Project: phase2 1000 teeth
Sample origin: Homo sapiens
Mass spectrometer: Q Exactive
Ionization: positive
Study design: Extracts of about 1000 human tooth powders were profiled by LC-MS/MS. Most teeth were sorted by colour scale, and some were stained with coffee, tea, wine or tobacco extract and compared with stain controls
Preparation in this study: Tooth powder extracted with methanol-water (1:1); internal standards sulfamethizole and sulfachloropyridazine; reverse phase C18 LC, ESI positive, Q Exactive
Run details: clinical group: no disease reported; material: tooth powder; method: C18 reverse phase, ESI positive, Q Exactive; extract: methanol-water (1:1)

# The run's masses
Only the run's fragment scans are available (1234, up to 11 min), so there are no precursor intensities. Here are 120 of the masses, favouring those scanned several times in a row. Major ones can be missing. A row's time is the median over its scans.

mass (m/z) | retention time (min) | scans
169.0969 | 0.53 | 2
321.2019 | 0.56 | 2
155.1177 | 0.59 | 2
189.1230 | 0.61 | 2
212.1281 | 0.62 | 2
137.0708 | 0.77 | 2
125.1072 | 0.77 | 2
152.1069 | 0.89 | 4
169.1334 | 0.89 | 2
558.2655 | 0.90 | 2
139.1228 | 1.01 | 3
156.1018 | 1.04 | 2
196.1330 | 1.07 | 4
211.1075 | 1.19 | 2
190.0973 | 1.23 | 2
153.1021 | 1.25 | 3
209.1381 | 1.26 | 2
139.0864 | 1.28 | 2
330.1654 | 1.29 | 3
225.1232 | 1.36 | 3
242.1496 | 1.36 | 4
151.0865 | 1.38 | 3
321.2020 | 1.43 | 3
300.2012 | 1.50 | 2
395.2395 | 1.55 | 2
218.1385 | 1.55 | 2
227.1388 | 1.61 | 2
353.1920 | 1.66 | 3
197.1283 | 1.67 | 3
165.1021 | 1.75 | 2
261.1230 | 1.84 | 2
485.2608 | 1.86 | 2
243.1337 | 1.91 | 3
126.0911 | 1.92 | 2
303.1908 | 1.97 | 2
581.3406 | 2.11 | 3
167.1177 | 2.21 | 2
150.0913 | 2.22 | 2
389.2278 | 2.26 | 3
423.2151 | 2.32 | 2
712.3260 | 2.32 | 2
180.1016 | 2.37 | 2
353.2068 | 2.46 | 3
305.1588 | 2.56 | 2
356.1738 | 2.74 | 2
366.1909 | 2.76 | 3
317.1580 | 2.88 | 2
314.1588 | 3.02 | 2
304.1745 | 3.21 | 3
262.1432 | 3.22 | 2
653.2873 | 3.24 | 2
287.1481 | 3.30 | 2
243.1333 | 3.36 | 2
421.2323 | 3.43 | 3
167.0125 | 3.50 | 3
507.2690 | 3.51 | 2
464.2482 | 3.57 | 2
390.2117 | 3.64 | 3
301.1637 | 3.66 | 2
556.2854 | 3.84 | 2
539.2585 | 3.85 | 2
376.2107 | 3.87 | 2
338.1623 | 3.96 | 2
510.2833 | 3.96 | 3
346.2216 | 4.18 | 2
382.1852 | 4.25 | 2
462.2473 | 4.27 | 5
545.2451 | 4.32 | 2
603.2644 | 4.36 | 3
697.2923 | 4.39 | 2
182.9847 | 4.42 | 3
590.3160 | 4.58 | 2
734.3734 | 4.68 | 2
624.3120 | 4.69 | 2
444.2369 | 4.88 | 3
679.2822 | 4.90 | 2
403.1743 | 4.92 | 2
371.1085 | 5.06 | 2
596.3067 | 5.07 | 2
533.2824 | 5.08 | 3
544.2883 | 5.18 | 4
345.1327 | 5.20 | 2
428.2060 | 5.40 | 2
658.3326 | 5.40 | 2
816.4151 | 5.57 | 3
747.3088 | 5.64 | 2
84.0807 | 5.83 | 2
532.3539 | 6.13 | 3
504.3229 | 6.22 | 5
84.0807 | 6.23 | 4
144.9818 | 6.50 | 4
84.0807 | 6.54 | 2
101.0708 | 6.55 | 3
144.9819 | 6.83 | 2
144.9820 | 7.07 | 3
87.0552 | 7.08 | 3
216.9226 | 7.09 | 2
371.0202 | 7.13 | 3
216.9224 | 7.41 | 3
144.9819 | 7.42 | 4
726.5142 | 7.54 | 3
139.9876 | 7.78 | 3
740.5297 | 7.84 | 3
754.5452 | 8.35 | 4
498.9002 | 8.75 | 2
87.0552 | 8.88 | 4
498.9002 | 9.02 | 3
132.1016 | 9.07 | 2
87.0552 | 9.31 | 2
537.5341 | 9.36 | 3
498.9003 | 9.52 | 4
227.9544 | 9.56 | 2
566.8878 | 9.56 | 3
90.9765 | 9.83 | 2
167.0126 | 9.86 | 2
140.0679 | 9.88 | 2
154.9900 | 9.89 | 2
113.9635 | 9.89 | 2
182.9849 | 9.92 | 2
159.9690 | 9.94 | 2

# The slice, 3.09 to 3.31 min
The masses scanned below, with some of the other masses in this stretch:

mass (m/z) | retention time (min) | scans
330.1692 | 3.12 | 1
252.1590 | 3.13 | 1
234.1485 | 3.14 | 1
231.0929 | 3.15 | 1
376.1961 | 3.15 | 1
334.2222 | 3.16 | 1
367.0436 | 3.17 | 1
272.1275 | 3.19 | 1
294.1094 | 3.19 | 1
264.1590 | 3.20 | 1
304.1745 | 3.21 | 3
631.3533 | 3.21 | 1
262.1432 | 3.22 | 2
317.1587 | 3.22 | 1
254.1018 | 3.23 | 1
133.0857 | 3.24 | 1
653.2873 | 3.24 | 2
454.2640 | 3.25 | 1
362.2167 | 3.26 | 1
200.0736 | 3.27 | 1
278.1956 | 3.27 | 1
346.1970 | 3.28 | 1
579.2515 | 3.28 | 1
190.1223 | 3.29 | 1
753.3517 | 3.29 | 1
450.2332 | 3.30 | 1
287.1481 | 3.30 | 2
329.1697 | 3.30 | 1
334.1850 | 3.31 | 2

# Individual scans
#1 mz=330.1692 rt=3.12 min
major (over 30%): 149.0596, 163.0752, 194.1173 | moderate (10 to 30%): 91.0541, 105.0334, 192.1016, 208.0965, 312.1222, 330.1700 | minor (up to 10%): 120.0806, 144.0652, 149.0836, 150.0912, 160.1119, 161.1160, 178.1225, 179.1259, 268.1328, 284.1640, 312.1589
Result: C19H24NO4+; most likely C19H23NO4 as [M+H]+. No structure assigned.

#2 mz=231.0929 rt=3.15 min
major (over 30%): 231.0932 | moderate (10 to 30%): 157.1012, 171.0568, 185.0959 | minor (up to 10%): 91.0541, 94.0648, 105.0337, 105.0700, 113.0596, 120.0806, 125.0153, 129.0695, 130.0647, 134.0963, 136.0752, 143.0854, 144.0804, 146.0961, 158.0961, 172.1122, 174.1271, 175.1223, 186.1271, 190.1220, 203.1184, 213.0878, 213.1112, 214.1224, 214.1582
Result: Tentative composition C14H16OP+. This spectrum alone may not be enough to confirm it.

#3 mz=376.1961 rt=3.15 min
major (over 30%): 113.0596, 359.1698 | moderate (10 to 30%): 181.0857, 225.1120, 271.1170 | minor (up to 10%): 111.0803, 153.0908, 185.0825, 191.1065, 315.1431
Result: Peaks explained: 359.1698 C17H27O8+, 181.0857 C10H13O3+, 113.0596 C6H9O2+. C17H30NO8+; most likely C17H26O8 as [M+NH4]+. No structure assigned.

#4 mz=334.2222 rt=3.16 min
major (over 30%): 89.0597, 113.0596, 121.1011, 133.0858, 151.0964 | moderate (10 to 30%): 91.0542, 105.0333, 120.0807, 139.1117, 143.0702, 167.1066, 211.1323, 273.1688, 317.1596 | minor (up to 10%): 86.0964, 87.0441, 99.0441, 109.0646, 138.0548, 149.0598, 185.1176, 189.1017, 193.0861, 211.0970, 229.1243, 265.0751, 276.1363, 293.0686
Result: The ion is C16H32NO6+.

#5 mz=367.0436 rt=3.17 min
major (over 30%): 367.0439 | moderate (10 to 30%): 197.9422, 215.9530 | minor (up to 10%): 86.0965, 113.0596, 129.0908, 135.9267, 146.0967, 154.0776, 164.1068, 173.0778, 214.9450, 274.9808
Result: Reads as inorganic or metal-containing ion.

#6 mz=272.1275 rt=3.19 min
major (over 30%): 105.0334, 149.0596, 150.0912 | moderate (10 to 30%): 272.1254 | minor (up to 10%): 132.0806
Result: C16H18NO3+; most likely C16H17NO3 as [M+H]+. No structure assigned. Likely class: Benzene and substituted derivatives.

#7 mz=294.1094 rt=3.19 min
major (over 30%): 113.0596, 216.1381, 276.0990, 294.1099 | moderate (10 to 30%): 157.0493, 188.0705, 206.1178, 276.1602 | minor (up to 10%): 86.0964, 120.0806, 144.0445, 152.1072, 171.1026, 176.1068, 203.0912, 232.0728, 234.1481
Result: Appears at about the same time as scan 6, and together they fit one molecule, C16H17NO3, as [M+H]+ there and [M+Na]+ here. So this ion is probably C16H17NNaO3+.

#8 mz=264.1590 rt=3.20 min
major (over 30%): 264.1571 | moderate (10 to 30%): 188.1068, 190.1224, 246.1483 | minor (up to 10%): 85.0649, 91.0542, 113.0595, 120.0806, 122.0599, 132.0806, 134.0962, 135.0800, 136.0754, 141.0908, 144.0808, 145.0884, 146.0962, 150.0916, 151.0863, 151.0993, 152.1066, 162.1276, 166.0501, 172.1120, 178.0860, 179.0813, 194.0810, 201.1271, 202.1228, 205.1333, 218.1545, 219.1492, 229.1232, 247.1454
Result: The ion is C15H22NO3+.

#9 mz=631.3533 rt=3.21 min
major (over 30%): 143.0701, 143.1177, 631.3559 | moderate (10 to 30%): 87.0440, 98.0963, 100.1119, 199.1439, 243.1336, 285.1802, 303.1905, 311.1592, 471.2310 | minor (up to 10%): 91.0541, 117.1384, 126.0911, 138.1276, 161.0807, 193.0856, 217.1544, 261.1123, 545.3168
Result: Small ions: 100.1119 C6H14N+, 98.0963 C6H12N+, 91.0541 C7H7+, 87.0440 C4H7O2+.

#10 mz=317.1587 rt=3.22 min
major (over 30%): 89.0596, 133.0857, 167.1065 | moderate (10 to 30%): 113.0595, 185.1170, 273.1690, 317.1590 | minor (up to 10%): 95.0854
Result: Tentative composition C15H25O7+.

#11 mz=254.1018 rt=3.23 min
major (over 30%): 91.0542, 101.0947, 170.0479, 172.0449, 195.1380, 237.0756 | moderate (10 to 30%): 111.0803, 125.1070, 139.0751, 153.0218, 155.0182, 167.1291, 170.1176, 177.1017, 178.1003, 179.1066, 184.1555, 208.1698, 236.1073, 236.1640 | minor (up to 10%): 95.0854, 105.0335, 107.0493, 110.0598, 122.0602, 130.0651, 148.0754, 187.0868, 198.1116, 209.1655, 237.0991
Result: Peaks explained: 237.0756 C12H13O5+, 179.1066 C11H15O2+, 170.1176 C9H16NO2+, 139.0751 C8H11O2+, 111.0803 C7H11O+, 91.0542 C7H7+. Tentative composition C12H16NO5+.

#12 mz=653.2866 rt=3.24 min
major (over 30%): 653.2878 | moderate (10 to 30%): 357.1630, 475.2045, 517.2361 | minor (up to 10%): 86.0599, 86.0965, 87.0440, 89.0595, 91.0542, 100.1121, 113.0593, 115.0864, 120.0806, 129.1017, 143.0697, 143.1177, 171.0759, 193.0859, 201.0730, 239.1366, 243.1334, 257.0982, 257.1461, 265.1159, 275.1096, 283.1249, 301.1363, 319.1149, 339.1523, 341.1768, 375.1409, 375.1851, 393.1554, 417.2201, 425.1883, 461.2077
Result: Small ions: 171.0759 C7H11N2O3+, 120.0806 C8H10N+, 115.0864 C5H11N2O+, 91.0542 C7H7+, 86.0965 C5H12N+. Often a marker: 120.0806 (phenylalanine immonium), 86.0965 (leucine or isoleucine immonium); isomers are possible.

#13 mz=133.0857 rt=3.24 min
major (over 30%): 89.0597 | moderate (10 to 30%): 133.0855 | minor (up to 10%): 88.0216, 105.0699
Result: The ion is C6H13O3+.

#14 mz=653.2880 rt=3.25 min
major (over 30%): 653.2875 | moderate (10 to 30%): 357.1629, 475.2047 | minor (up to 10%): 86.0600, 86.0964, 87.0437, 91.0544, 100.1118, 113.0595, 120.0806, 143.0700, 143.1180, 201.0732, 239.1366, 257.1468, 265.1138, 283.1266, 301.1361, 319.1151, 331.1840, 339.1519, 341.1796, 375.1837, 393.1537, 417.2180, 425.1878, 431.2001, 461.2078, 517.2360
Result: Small ions: 120.0806 C8H10N+, 100.1118 C6H14N+, 91.0544 C7H7+, 87.0437 C4H7O2+, 86.0964 C5H12N+. Often a marker: 120.0806 (phenylalanine immonium), 86.0964 (leucine or isoleucine immonium); isomers are possible.

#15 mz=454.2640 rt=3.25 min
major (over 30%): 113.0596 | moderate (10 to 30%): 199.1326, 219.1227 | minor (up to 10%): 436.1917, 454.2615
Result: C20H40NO10+; most likely C20H36O10 as [M+NH4]+. No structure assigned. Likely class: Carboxylic acids and derivatives.
Candidates for C20H36O10 [M+NH4]+, with the chance of each: 0.24 C=C(C)C(=O)OCCOCCOCCOCCOCCOCCOCCC(=O)OC; 0.10 C=C(C)C(=O)OCCOCCOCCOCCOCCOCCOCCOC(C)=O; 0.66 not listed

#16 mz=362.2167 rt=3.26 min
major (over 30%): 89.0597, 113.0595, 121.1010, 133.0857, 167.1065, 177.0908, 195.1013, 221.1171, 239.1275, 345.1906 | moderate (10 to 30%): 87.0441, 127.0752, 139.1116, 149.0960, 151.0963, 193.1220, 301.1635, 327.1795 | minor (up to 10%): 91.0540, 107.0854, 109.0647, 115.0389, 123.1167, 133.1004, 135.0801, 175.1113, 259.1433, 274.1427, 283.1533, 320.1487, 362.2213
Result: C17H32NO7+; most likely C17H28O7 as [M+NH4]+. No structure assigned.

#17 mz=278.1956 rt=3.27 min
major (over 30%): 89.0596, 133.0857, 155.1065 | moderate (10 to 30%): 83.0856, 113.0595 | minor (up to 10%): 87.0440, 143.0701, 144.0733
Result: C13H28NO5+; most likely C13H24O5 as [M+NH4]+. No structure assigned.

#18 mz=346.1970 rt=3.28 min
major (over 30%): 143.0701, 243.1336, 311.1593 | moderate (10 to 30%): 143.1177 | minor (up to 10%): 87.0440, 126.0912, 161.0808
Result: C15H28N3O6+; most likely C15H24N2O6 as [M+NH4]+. No structure assigned.
Candidates for C15H24N2O6 [M+NH4]+, with the chance of each: 0.18 C=C(C)C(=O)OCC(O)COC(=O)NCCCCCCN=C=O (in silico); 0.82 not listed

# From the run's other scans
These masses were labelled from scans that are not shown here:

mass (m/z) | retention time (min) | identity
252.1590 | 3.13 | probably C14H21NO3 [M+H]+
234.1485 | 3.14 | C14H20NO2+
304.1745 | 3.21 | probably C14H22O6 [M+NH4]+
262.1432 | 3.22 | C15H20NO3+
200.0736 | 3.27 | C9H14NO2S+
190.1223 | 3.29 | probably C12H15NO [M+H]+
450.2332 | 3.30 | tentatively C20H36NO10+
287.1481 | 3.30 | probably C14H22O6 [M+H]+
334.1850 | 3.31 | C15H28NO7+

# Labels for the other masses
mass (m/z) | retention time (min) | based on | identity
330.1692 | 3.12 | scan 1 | probably C19H23NO4 [M+H]+
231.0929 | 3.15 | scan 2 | tentatively C14H16OP+
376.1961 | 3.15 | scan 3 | probably C17H26O8 [M+NH4]+
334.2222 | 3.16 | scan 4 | C16H32NO6+
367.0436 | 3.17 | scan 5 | probably an inorganic or metal-containing ion
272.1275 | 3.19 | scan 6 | probably C16H17NO3 [M+H]+
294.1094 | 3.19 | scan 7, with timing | probably [M+Na]+ of the molecule that gives 272.1275 (C16H17NO3)
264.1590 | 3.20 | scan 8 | C15H22NO3+
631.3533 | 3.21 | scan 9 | unknown
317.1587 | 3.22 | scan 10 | tentatively C15H25O7+
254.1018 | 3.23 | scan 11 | tentatively C12H16NO5+
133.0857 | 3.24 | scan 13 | C6H13O3+
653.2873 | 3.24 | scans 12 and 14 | unknown
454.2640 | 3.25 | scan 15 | probably C20H36O10 [M+NH4]+
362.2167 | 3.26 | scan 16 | probably C17H28O7 [M+NH4]+
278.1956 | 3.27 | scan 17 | probably C13H24O5 [M+NH4]+
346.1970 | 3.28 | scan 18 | probably C15H24N2O6 [M+NH4]+
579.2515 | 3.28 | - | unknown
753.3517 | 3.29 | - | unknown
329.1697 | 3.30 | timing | probably [M+H]+ of the molecule that gives 346.1970 (C15H24N2O6)

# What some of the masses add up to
- At 3.19 min, 2 masses probably come from one molecule, C16H17NO3: 272.1275 [M+H]+ and 294.1094 [M+Na]+.
- At 3.28 min, 2 masses probably come from one molecule, C15H24N2O6: 346.1970 [M+NH4]+ and 329.1697 [M+H]+.